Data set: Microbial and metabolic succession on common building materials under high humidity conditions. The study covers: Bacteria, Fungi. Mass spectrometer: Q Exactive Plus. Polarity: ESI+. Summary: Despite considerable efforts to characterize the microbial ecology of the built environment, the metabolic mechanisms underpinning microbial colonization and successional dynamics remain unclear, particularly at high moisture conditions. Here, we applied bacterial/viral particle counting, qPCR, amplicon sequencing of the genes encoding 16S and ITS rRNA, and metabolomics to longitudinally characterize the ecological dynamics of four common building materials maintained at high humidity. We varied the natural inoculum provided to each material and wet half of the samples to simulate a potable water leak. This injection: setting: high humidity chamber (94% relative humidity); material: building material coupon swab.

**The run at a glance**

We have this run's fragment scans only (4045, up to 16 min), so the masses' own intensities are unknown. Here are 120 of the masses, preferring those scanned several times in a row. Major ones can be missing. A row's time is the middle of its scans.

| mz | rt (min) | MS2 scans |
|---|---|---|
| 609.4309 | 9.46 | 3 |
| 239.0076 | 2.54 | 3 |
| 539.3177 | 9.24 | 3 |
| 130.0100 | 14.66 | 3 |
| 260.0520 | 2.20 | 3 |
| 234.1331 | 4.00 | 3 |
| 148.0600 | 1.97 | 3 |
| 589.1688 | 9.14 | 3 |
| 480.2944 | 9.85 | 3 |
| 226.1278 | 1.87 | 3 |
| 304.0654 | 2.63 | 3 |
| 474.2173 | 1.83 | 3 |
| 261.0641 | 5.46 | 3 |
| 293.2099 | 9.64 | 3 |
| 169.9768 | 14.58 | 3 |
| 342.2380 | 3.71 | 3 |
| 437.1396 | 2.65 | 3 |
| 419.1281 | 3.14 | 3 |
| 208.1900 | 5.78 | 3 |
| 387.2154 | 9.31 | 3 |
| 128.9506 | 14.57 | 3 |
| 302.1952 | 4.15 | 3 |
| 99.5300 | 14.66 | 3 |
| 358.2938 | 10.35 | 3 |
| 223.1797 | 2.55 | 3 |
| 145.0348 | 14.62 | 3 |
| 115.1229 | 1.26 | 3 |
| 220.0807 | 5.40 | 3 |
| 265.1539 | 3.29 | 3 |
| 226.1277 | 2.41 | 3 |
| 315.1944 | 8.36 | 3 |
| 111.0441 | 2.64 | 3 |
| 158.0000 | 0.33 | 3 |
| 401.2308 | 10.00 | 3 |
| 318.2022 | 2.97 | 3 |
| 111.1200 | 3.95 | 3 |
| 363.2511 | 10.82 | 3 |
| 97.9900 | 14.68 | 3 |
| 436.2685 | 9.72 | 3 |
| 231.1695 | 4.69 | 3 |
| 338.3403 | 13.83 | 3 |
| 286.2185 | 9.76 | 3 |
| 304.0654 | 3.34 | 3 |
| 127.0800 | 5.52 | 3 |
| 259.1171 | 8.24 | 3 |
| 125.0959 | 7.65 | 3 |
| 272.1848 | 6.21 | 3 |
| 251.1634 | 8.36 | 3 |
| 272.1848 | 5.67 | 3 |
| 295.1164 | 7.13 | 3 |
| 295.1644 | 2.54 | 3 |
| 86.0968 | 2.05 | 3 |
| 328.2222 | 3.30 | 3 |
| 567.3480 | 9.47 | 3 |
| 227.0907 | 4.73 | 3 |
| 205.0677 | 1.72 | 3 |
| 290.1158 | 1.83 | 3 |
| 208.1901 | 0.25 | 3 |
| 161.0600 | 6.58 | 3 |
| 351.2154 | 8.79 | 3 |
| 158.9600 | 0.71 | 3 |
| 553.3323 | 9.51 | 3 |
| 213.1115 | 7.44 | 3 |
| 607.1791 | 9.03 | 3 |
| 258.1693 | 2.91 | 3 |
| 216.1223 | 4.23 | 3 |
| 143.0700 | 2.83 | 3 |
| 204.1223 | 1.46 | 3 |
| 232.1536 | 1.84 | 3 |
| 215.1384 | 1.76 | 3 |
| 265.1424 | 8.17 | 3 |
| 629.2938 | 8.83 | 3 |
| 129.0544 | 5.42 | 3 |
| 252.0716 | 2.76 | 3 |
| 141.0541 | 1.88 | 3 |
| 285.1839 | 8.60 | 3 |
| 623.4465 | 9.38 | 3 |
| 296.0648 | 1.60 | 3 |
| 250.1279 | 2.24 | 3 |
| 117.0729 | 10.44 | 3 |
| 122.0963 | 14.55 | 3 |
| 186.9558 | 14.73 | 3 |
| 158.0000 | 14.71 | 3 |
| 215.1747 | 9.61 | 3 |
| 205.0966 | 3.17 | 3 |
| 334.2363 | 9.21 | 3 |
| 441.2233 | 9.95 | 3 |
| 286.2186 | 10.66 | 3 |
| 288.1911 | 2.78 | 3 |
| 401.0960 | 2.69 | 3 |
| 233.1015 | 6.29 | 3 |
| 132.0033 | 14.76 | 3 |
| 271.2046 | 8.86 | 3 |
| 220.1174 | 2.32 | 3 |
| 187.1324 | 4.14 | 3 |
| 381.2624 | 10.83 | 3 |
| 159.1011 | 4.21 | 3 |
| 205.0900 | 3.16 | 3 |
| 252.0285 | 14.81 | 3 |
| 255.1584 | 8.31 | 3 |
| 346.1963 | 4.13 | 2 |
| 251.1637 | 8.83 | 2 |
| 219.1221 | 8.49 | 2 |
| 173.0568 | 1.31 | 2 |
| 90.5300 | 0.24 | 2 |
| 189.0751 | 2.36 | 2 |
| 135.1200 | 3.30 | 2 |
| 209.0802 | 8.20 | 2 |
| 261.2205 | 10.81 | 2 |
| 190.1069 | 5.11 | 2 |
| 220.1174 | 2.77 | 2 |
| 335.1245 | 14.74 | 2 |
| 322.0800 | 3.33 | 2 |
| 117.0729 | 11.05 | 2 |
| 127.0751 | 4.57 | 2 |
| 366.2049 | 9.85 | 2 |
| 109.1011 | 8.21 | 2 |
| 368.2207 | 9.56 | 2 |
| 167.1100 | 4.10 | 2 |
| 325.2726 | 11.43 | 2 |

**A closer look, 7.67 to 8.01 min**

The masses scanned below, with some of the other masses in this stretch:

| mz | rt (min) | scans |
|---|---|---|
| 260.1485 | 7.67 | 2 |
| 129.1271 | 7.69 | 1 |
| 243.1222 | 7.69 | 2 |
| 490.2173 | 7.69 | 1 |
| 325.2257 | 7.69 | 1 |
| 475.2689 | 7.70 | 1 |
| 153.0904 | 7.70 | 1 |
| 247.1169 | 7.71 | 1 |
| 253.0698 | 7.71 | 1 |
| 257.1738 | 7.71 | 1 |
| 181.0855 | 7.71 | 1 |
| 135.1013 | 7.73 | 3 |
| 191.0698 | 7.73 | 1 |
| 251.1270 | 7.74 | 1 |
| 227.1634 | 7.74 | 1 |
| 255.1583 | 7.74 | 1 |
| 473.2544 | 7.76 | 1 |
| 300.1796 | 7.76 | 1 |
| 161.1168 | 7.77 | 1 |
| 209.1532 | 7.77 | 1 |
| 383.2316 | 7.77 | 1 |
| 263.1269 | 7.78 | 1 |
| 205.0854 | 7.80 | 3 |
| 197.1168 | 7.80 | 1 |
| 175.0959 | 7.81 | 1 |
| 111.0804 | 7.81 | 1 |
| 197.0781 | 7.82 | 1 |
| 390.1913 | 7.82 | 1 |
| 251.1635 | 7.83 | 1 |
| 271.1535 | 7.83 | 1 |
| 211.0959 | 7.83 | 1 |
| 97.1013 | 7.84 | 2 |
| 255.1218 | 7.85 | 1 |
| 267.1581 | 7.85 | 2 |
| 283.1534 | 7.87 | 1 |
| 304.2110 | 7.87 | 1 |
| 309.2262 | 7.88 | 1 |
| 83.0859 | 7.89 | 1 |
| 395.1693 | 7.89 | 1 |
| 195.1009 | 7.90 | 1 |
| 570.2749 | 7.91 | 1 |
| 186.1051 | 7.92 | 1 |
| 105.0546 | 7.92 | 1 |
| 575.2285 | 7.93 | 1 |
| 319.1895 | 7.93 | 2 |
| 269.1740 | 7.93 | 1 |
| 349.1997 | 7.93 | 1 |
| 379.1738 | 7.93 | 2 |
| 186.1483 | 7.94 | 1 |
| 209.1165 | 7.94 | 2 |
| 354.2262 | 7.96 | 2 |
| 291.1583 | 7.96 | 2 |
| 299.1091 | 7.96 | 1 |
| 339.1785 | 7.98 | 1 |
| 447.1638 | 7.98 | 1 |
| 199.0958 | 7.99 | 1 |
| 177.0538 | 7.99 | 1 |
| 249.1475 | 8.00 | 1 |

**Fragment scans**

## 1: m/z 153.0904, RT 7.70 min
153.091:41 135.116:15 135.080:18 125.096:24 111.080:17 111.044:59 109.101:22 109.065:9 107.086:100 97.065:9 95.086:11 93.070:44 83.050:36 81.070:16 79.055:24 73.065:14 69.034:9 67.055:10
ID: Ion formula C9H13O2+; adduct and structure open.
Peaks: m/z 67.055 C5H7+ loss of C4H6O2 | m/z 69.034 C4H5O+ loss of C5H8O | m/z 73.065 C4H9O+ loss of C5H4O | m/z 79.055 C6H7+ loss of C3H6O2 | m/z 81.070 C6H9+ loss of C3H4O2 | m/z 83.050 C5H7O+ loss of C4H6O | m/z 93.070 C7H9+ loss of C2H4O2 | m/z 95.086 C7H11+ loss of C2H2O2 | m/z 97.065 C6H9O+ loss of C3H4O | m/z 107.086 C8H11+ loss of CH2O2 | m/z 109.065 C7H9O+ loss of C2H4O | m/z 109.101 C8H13+ loss of CO2 | m/z 111.044 C6H7O2+ loss of C3H6 | m/z 111.080 C7H11O+ loss of C2H2O | m/z 125.096 C8H13O+ loss of CO | m/z 135.080 C9H11O+ loss of H2O | m/z 153.091 C9H13O2+ precursor

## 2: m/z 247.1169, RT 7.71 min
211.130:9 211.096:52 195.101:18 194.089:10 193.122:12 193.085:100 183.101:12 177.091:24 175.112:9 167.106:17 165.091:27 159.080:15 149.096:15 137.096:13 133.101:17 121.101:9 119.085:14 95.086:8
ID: C11H19O6+; most likely C11H18O6 as [M+H]+. No structure assigned.
Peaks: m/z 95.086 C7H11+ | m/z 119.085 C9H11+ | m/z 121.101 C9H13+ | m/z 133.101 C10H13+ | m/z 137.096 C9H13O+ | m/z 149.096 C10H13O+ | m/z 165.091 C10H13O2+ | m/z 167.106 C10H15O2+ loss of CH4O4 | m/z 183.101 C10H15O3+ loss of CH2O2 + H2O | m/z 193.085 C11H13O3+ loss of 3 H2O | m/z 211.096 C11H15O4+ loss of 2 H2O

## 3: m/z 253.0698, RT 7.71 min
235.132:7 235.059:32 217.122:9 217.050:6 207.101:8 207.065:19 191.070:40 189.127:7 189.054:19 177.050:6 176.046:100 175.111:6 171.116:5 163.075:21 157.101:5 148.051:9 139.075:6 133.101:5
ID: C12H13O6+; most likely C12H12O6 as [M+H]+. No structure assigned.
Peaks: m/z 139.075 C8H11O2+ | m/z 163.075 C10H11O2+ loss of C2H2O4 | m/z 176.046 C10H8O3+• | m/z 189.054 C11H9O3+ loss of CH2O2 + H2O | m/z 191.070 C11H11O3+ loss of CH2O3 | m/z 207.065 C11H11O4+ loss of CH2O2 | m/z 217.050 C12H9O4+ loss of 2 H2O | m/z 235.059 C12H11O5+ loss of H2O
Chance of each structure for C12H12O6 [M+H]+: 2-[(2,5-dimethoxyphenyl)methylidene]propanedioic acid, COc1ccc(OC)c(C=C(C(=O)O)C(=O)O)c1, p=0.10 | 2-[(3,5-dimethoxyphenyl)methylidene]propanedioic acid, COc1cc(C=C(C(=O)O)C(=O)O)cc(OC)c1, p=0.07 | 2-[(2,4-dimethoxyphenyl)methylidene]propanedioic acid, COc1ccc(C=C(C(=O)O)C(=O)O)c(OC)c1, p=0.06 | 2-[(3,4-dimethoxyphenyl)methylidene]propanedioic acid, COc1ccc(C=C(C(=O)O)C(=O)O)cc1OC, p=0.06 | 2-[(2,3-dimethoxyphenyl)methylidene]propanedioic acid, COc1cccc(C=C(C(=O)O)C(=O)O)c1OC, p=0.04 | something else, p=0.67

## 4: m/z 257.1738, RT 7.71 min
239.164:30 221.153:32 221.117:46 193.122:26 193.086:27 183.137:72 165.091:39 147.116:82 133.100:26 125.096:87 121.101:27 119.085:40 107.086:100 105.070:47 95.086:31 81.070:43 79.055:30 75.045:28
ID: C14H25O4+; most likely C14H24O4 as [M+H]+. No structure assigned.
Peaks: m/z 75.045 C3H7O2+ | m/z 79.055 C6H7+ | m/z 81.070 C6H9+ | m/z 95.086 C7H11+ | m/z 105.070 C8H9+ | m/z 107.086 C8H11+ | m/z 119.085 C9H11+ | m/z 121.101 C9H13+ | m/z 125.096 C8H13O+ | m/z 133.100 C10H13+ | m/z 147.116 C11H15+ | m/z 183.137 C11H19O2+ loss of C3H6O2 | m/z 193.122 C12H17O2+ | m/z 221.153 C14H21O2+ loss of 2 H2O | m/z 239.164 C14H23O3+ loss of H2O

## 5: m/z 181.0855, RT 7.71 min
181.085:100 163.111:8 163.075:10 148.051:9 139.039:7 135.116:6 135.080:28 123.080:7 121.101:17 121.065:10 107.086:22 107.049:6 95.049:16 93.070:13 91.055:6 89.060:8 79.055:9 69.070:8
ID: Ion formula C10H13O3+; adduct and structure open.
Peaks: m/z 69.070 C5H9+ | m/z 79.055 C6H7+ | m/z 89.060 C4H9O2+ loss of C6H4O | m/z 91.055 C7H7+ loss of C3H6O3 | m/z 93.070 C7H9+ loss of C3H4O3 | m/z 95.049 C6H7O+ loss of C4H6O2 | m/z 107.049 C7H7O+ loss of C3H6O2 | m/z 107.086 C8H11+ loss of C2H2O3 | m/z 121.065 C8H9O+ loss of C2H4O2 | m/z 123.080 C8H11O+ loss of C2H2O2 | m/z 135.080 C9H11O+ loss of CH2O2 | m/z 139.039 C7H7O3+ loss of C3H6 | m/z 148.051 C9H8O2+• | m/z 163.075 C10H11O2+ loss of H2O | m/z 181.085 C10H13O3+ precursor

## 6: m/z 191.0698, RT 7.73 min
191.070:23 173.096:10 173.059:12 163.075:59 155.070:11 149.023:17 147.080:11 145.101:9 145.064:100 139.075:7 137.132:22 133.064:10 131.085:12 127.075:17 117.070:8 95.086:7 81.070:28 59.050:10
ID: Ion formula C11H11O3+; adduct and structure open.
Peaks: m/z 59.050 C3H7O+ | m/z 117.070 C9H9+ loss of C2H2O3 | m/z 133.064 C9H9O+ loss of C2H2O2 | m/z 145.064 C10H9O+ loss of CH2O2 | m/z 147.080 C10H11O+ loss of CO2 | m/z 149.023 C8H5O3+ loss of C3H6 | m/z 163.075 C10H11O2+ loss of CO | m/z 173.059 C11H9O2+ loss of H2O | m/z 191.070 C11H11O3+ precursor

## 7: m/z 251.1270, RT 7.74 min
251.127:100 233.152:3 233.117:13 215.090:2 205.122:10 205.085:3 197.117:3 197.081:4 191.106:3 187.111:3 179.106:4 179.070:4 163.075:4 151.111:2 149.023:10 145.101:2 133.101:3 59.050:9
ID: Ion formula C14H19O4+; adduct and structure open.
Peaks: m/z 59.050 C3H7O+ | m/z 133.101 C10H13+ | m/z 145.101 C11H13+ | m/z 149.023 C8H5O3+ | m/z 151.111 C10H15O+ | m/z 163.075 C10H11O2+ loss of C4H8O2 | m/z 179.070 C10H11O3+ loss of C4H8O | m/z 179.106 C11H15O2+ loss of C3H4O2 | m/z 187.111 C13H15O+ loss of CH2O2 + H2O | m/z 191.106 C12H15O2+ loss of C2H4O2 | m/z 197.081 C10H13O4+ loss of C4H6 | m/z 197.117 C11H17O3+ loss of C3H2O | m/z 205.085 C12H13O3+ loss of C2H6O | m/z 205.122 C13H17O2+ loss of CH2O2 | m/z 233.117 C14H17O3+ loss of H2O | m/z 251.127 C14H19O4+ precursor

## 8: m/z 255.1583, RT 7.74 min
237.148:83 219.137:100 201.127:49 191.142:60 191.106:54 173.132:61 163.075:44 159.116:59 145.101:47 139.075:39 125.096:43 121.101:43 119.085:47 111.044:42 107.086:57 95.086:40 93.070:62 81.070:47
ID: C14H23O4+; most likely C14H22O4 as [M+H]+. No structure assigned.
Peaks: m/z 81.070 C6H9+ | m/z 93.070 C7H9+ | m/z 95.086 C7H11+ | m/z 107.086 C8H11+ | m/z 111.044 C6H7O2+ | m/z 119.085 C9H11+ | m/z 121.101 C9H13+ | m/z 125.096 C8H13O+ | m/z 139.075 C8H11O2+ | m/z 145.101 C11H13+ | m/z 159.116 C12H15+ | m/z 173.132 C13H17+ | m/z 191.106 C12H15O2+ | m/z 191.142 C13H19O+ loss of CH2O2 + H2O | m/z 201.127 C14H17O+ loss of 3 H2O | m/z 219.137 C14H19O2+ loss of 2 H2O | m/z 237.148 C14H21O3+ loss of H2O

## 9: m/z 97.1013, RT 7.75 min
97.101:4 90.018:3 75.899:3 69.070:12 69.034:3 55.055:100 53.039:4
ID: Ion formula C7H13+; adduct and structure open.
Peaks: m/z 55.055 C4H7+ loss of C3H6 | m/z 69.070 C5H9+ loss of C2H4 | m/z 97.101 C7H13+ precursor

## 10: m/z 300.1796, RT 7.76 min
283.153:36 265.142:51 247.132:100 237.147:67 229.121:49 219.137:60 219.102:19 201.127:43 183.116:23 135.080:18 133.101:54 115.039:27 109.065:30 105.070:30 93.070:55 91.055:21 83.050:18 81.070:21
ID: Ion formula C15H26NO5+; adduct and structure open.
Peaks: m/z 81.070 C6H9+ | m/z 83.050 C5H7O+ | m/z 91.055 C7H7+ | m/z 93.070 C7H9+ | m/z 105.070 C8H9+ | m/z 109.065 C7H9O+ | m/z 115.039 C5H7O3+ | m/z 133.101 C10H13+ | m/z 135.080 C9H11O+ | m/z 201.127 C14H17O+ | m/z 219.102 C13H15O3+ | m/z 247.132 C15H19O3+ loss of 2 H2O + NH3

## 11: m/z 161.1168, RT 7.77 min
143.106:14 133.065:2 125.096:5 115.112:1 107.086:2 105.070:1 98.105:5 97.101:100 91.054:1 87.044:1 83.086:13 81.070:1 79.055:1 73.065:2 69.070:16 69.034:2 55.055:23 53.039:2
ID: C8H17O3+; most likely C8H16O3 as [M+H]+. No structure assigned. Likely class: Fatty Acyls.
Peaks: m/z 55.055 C4H7+ | m/z 69.070 C5H9+ loss of C3H8O3 | m/z 83.086 C6H11+ loss of C2H6O3 | m/z 97.101 C7H13+ loss of CH2O2 + H2O | m/z 125.096 C8H13O+ loss of 2 H2O | m/z 143.106 C8H15O2+ loss of H2O
Chance of each structure for C8H16O3 [M+H]+: 4-Hydroxyvalproic acid, CCCC(CC(C)O)C(=O)O, p=0.41 | 5-Hydroxyvalproic acid, CCCC(CCCO)C(=O)O, p=0.13 | 2-ethyl-5-hydroxyhexanoic acid, CCC(CCC(C)O)C(=O)O, p=0.03 | something else, p=0.43

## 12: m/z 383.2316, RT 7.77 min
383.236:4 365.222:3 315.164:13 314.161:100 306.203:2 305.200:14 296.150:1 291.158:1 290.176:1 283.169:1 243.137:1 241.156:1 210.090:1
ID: C23H31N2O3+; most likely C23H30N2O3 as [M+H]+. No structure assigned. Likely class: Ergoline and derivatives.
Peaks: m/z 305.200 C21H25N2+ loss of C2H6O3 | m/z 314.161 C18H22N2O3+• | m/z 383.236 C23H31N2O3+ precursor
Chance of each structure for C23H30N2O3 [M+H]+: C=CC(C)(C)c1[nH]c2cccc3c2c1CC1N(C)CC(C)C(OC(C)=O)C31O (in silico), p=0.17 | something else, p=0.83

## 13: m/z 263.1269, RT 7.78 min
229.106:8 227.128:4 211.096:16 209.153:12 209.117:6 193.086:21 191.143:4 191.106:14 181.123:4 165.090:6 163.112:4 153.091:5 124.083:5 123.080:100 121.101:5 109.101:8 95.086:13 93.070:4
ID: Ion formula C15H19O4+; adduct and structure open.
Peaks: m/z 93.070 C7H9+ | m/z 95.086 C7H11+ | m/z 109.101 C8H13+ | m/z 121.101 C9H13+ | m/z 123.080 C8H11O+ | m/z 153.091 C9H13O2+ | m/z 163.112 C11H15O+ | m/z 165.090 C10H13O2+ loss of C5H6O2 | m/z 181.123 C11H17O2+ loss of C4H2O2 | m/z 191.106 C12H15O2+ loss of C3H4O2 | m/z 191.143 C13H19O+ loss of C2O3 | m/z 193.086 C11H13O3+ loss of C4H6O | m/z 209.117 C12H17O3+ loss of C3H2O | m/z 211.096 C11H15O4+ loss of C4H4

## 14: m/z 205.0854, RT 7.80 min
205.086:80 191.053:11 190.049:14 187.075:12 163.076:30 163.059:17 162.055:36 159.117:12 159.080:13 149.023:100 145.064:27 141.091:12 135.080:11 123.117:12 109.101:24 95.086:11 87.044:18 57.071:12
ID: Ion formula C12H13O3+; adduct and structure open.
Peaks: m/z 57.071 C4H9+ | m/z 87.044 C4H7O2+ | m/z 135.080 C9H11O+ loss of C3H2O2 | m/z 145.064 C10H9O+ loss of C2H4O2 | m/z 149.023 C8H5O3+ loss of C4H8 | m/z 159.080 C11H11O+ loss of CH2O2 | m/z 163.076 C10H11O2+ loss of C2H2O | m/z 187.075 C12H11O2+ loss of H2O | m/z 205.086 C12H13O3+ precursor
Chance of each structure for C12H12O3 [M+H]+: 3-(acetoxymethyl)-6-methylbenzofuran, CC(=O)OCc1coc2cc(C)ccc12, p=0.28 | something else, p=0.72

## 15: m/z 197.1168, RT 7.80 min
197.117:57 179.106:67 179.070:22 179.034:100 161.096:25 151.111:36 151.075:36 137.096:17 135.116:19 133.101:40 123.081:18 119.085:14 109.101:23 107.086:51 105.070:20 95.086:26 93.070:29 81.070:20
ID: Ion formula C11H17O3+; adduct and structure open. Likely class: Benzofurans.
Peaks: m/z 81.070 C6H9+ | m/z 93.070 C7H9+ | m/z 95.086 C7H11+ | m/z 105.070 C8H9+ loss of C3H8O3 | m/z 107.086 C8H11+ loss of C3H6O3 | m/z 109.101 C8H13+ loss of C3H4O3 | m/z 119.085 C9H11+ loss of C2H6O3 | m/z 123.081 C8H11O+ loss of C3H6O2 | m/z 133.101 C10H13+ loss of CH2O2 + H2O | m/z 135.116 C10H15+ loss of CH2O3 | m/z 137.096 C9H13O+ loss of C2H4O2 | m/z 151.075 C9H11O2+ loss of C2H6O | m/z 151.111 C10H15O+ loss of CH2O2 | m/z 161.096 C11H13O+ loss of 2 H2O | m/z 179.106 C11H15O2+ loss of H2O | m/z 197.117 C11H17O3+ precursor

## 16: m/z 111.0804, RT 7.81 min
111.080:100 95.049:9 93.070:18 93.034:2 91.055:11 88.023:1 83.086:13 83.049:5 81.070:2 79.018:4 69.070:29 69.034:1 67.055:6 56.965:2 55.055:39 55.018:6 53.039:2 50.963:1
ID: Ion formula C7H11O+; adduct and structure open.
Peaks: m/z 53.039 C4H5+ loss of C3H6O | m/z 55.018 C3H3O+ loss of C4H8 | m/z 55.055 C4H7+ loss of C3H4O | m/z 67.055 C5H7+ loss of C2H4O | m/z 69.070 C5H9+ loss of C2H2O | m/z 83.049 C5H7O+ loss of C2H4 | m/z 83.086 C6H11+ loss of CO | m/z 93.070 C7H9+ loss of H2O | m/z 95.049 C6H7O+ loss of CH4 | m/z 111.080 C7H11O+ precursor

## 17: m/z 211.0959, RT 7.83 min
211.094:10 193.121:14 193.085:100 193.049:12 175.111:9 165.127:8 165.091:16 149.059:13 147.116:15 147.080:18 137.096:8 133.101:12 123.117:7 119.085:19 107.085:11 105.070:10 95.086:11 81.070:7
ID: Ion formula C11H15O4+; adduct and structure open.
Peaks: m/z 81.070 C6H9+ | m/z 95.086 C7H11+ | m/z 105.070 C8H9+ | m/z 107.085 C8H11+ | m/z 119.085 C9H11+ loss of C2H4O4 | m/z 123.117 C9H15+ loss of C2O4 | m/z 133.101 C10H13+ loss of CH2O4 | m/z 137.096 C9H13O+ loss of C2H2O3 | m/z 147.080 C10H11O+ loss of CH2O2 + H2O | m/z 149.059 C9H9O2+ loss of C2H6O2 | m/z 165.091 C10H13O2+ loss of CH2O2 | m/z 193.085 C11H13O3+ loss of H2O | m/z 211.094 C11H15O4+ precursor

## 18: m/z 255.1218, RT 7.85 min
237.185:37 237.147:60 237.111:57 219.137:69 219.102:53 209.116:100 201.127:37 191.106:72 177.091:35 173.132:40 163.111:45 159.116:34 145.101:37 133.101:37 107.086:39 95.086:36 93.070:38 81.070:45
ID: C13H19O5+; most likely C13H18O5 as [M+H]+. No structure assigned.
Peaks: m/z 81.070 C6H9+ | m/z 93.070 C7H9+ | m/z 95.086 C7H11+ | m/z 107.086 C8H11+ | m/z 133.101 C10H13+ | m/z 145.101 C11H13+ | m/z 159.116 C12H15+ loss of CH4O5 | m/z 163.111 C11H15O+ loss of C2H4O4 | m/z 177.091 C11H13O2+ loss of C2H6O3 | m/z 191.106 C12H15O2+ loss of CH2O2 + H2O | m/z 209.116 C12H17O3+ loss of CH2O2 | m/z 219.102 C13H15O3+ loss of 2 H2O
Chance of each structure for C13H18O5 [M+H]+: CC1CCC2CC(=O)OC3OC4CCC1C23OO4, p=0.07 | CC12CCC3CCCC4CC(=O)OC(O1)C34OO2, p=0.05 | something else, p=0.88

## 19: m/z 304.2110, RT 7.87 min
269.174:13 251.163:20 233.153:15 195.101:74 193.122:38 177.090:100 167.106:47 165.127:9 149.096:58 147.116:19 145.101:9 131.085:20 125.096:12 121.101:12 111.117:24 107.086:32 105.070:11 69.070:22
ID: C15H30NO5+; most likely C15H26O5 as [M+NH4]+. No structure assigned.
Peaks: m/z 69.070 C5H9+ | m/z 105.070 C8H9+ | m/z 107.086 C8H11+ | m/z 111.117 C8H15+ | m/z 121.101 C9H13+ | m/z 125.096 C8H13O+ | m/z 131.085 C10H11+ | m/z 145.101 C11H13+ | m/z 147.116 C11H15+ | m/z 149.096 C10H13O+ | m/z 165.127 C11H17O+ | m/z 167.106 C10H15O2+ | m/z 193.122 C12H17O2+ | m/z 233.153 C15H21O2+ | m/z 251.163 C15H23O3+ loss of 2 H2O + NH3 | m/z 269.174 C15H25O4+ loss of H2O + NH3

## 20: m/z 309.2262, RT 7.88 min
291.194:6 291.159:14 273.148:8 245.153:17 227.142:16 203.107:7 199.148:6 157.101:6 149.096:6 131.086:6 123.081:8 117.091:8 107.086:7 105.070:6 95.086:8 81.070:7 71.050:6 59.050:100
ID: C15H33O6+; most likely C15H32O6 as [M+H]+. No structure assigned.
Peaks: m/z 59.050 C3H7O+ | m/z 71.050 C4H7O+ | m/z 81.070 C6H9+ | m/z 95.086 C7H11+ | m/z 105.070 C8H9+ | m/z 107.086 C8H11+ | m/z 117.091 C6H13O2+ | m/z 123.081 C8H11O+ | m/z 131.086 C10H11+ | m/z 149.096 C10H13O+ | m/z 157.101 C12H13+

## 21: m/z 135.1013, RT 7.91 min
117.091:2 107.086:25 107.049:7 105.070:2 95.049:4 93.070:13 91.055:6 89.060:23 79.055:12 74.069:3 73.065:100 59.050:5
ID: Likely 2-(2-Ethoxyethoxy)ethanol, CCOCCOCCO (C6H14O3, [M+H]+). Likely class: Organooxygen compounds.
Peaks: m/z 59.050 C3H7O+ loss of C3H8O2 | m/z 73.065 C4H9O+ from *CCOCC | m/z 89.060 C4H9O2+ loss of C2H6O
Chance of each structure for C6H14O3 [M+H]+: 2-(2-Ethoxyethoxy)ethanol, CCOCCOCCO, p=0.78 | something else, p=0.22

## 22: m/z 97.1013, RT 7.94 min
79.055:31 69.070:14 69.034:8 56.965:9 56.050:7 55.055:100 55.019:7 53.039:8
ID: Ion formula C7H13+; adduct and structure open.
Peaks: m/z 53.039 C4H5+ loss of C3H8 | m/z 55.055 C4H7+ loss of C3H6 | m/z 69.070 C5H9+ loss of C2H4

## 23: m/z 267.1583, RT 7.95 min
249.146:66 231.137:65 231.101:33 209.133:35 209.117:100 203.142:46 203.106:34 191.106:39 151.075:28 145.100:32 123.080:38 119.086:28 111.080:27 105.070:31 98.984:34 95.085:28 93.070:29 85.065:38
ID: Ion formula C15H23O4+; adduct and structure open.
Peaks: m/z 85.065 C5H9O+ | m/z 93.070 C7H9+ | m/z 95.085 C7H11+ | m/z 105.070 C8H9+ | m/z 111.080 C7H11O+ | m/z 119.086 C9H11+ | m/z 123.080 C8H11O+ | m/z 145.100 C11H13+ | m/z 151.075 C9H11O2+ | m/z 203.106 C13H15O2+ | m/z 203.142 C14H19O+ loss of CH2O2 + H2O | m/z 209.117 C12H17O3+ loss of C3H6O | m/z 231.137 C15H19O2+ loss of 2 H2O
Chance of each structure: Dihydroartemisinin, CC1CCC2C(C)C(O)OC3OC4(C)CCC1C32OO4 as [M+H-H2O]+, p=0.05 | CC1=COC2OC3(C)CCC4C(C)CCC1C24OO3 as [M+H]+, p=0.05 | something else, p=0.90

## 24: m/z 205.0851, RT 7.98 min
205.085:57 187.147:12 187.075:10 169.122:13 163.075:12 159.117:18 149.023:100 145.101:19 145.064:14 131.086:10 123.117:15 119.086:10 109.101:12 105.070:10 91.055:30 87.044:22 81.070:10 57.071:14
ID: Ion formula C12H13O3+; adduct and structure open.
Peaks: m/z 57.071 C4H9+ | m/z 81.070 C6H9+ | m/z 87.044 C4H7O2+ | m/z 91.055 C7H7+ | m/z 105.070 C8H9+ | m/z 119.086 C9H11+ loss of C3H2O3 | m/z 131.086 C10H11+ loss of C2H2O3 | m/z 145.064 C10H9O+ loss of C2H4O2 | m/z 149.023 C8H5O3+ loss of C4H8 | m/z 163.075 C10H11O2+ loss of C2H2O | m/z 187.075 C12H11O2+ loss of H2O | m/z 205.085 C12H13O3+ precursor

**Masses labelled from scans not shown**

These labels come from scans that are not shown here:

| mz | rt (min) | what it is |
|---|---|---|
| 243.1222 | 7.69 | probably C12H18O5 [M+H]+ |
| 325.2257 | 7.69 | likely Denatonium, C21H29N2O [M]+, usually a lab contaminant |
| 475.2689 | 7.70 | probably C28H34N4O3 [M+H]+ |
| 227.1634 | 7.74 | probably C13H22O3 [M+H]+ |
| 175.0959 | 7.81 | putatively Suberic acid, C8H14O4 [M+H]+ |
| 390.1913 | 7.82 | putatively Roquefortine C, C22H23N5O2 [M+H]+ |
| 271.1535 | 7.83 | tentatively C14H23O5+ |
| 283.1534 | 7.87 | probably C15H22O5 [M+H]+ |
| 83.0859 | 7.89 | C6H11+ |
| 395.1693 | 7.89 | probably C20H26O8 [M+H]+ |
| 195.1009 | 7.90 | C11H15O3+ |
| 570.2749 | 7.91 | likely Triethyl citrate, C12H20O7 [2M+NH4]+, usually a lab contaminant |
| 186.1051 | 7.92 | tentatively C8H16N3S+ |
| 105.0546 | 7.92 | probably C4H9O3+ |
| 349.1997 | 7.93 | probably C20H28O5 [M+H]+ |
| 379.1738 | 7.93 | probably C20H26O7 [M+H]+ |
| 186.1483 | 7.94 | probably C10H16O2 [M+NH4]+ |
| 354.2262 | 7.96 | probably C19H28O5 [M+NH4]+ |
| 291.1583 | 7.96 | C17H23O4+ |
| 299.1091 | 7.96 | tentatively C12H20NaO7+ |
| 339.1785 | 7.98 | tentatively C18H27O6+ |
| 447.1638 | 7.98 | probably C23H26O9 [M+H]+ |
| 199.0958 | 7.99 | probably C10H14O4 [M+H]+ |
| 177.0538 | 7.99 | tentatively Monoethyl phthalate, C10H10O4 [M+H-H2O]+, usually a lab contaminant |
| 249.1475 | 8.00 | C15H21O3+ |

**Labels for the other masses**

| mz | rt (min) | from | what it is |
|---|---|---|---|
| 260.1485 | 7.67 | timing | probably [M+NH4]+ of the molecule that gives 243.1222 (C12H18O5) |
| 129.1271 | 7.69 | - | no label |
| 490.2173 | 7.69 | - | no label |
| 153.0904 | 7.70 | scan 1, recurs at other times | C9H13O2+ (perhaps background, or a peak's tail) |
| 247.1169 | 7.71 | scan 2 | probably C11H18O6 [M+H]+ |
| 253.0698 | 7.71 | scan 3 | probably C12H12O6 [M+H]+ |
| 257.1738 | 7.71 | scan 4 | probably C14H24O4 [M+H]+ |
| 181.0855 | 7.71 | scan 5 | C10H13O3+ |
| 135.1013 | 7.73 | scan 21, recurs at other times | likely 2-(2-Ethoxyethoxy)ethanol, C6H14O3 [M+H]+, usually a lab contaminant (perhaps background, or a peak's tail) |
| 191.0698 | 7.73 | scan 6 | C11H11O3+ |
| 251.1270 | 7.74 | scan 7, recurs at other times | C14H19O4+ (perhaps background, or a peak's tail) |
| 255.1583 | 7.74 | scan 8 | probably C14H22O4 [M+H]+ |
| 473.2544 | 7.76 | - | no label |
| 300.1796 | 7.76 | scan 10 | C15H26NO5+ |
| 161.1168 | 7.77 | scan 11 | probably C8H16O3 [M+H]+ |
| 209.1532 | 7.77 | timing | probably [M+H-H2O]+ of the molecule that gives 227.1634 (C13H22O3) |
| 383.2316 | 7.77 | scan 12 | probably C23H30N2O3 [M+H]+ |
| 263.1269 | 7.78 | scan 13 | C15H19O4+ |
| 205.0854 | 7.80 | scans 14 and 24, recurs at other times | C12H13O3+ (perhaps background, or a peak's tail) |
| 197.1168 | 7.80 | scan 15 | C11H17O3+ |
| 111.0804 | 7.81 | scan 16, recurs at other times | C7H11O+ (perhaps background, or a peak's tail) |
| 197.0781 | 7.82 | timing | probably [M+Na]+ of the molecule that gives 175.0959 (putatively Suberic acid) |
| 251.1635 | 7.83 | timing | probably [M+H-2H2O]+ of the molecule that gives 304.2110 (C15H26O5) |
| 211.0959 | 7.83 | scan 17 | C11H15O4+ |
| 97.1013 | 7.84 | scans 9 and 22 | C7H13+ |
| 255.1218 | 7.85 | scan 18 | probably C13H18O5 [M+H]+ |
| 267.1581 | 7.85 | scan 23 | C15H23O4+ |
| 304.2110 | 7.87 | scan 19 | probably C15H26O5 [M+NH4]+ |
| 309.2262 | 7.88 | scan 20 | probably C15H32O6 [M+H]+ |
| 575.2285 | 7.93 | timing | probably [2M+Na]+ of the molecule that gives 570.2749 (likely Triethyl citrate), usually a lab contaminant |
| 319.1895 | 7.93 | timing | probably [M+H-H2O]+ of the molecule that gives 354.2262 (C19H28O5) |
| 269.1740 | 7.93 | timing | probably [M+H-H2O]+ of the molecule that gives 304.2110 (C15H26O5) |
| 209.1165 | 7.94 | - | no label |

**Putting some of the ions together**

- At 7.69 min, 2 masses probably come from one molecule, C12H18O5: 243.1222 [M+H]+ and 260.1485 [M+NH4]+.
- At 7.74 min, 2 masses probably come from one molecule, C13H22O3: 227.1634 [M+H]+ and 209.1532 [M+H-H2O]+.
- At 7.81 min, 2 masses probably come from one molecule, putatively Suberic acid (C8H14O4): 175.0959 [M+H]+ and 197.0781 [M+Na]+.
- At 7.87 min, 3 masses probably come from one molecule, C15H26O5: 304.2110 [M+NH4]+, 269.1740 [M+H-H2O]+ and 251.1635 [M+H-2H2O]+.
- At 7.91 min, 2 masses probably come from one molecule, likely Triethyl citrate (C12H20O7), usually a lab contaminant: 570.2749 [2M+NH4]+ and 575.2285 [2M+Na]+.
- At 7.96 min, 2 masses probably come from one molecule, C19H28O5: 354.2262 [M+NH4]+ and 319.1895 [M+H-H2O]+.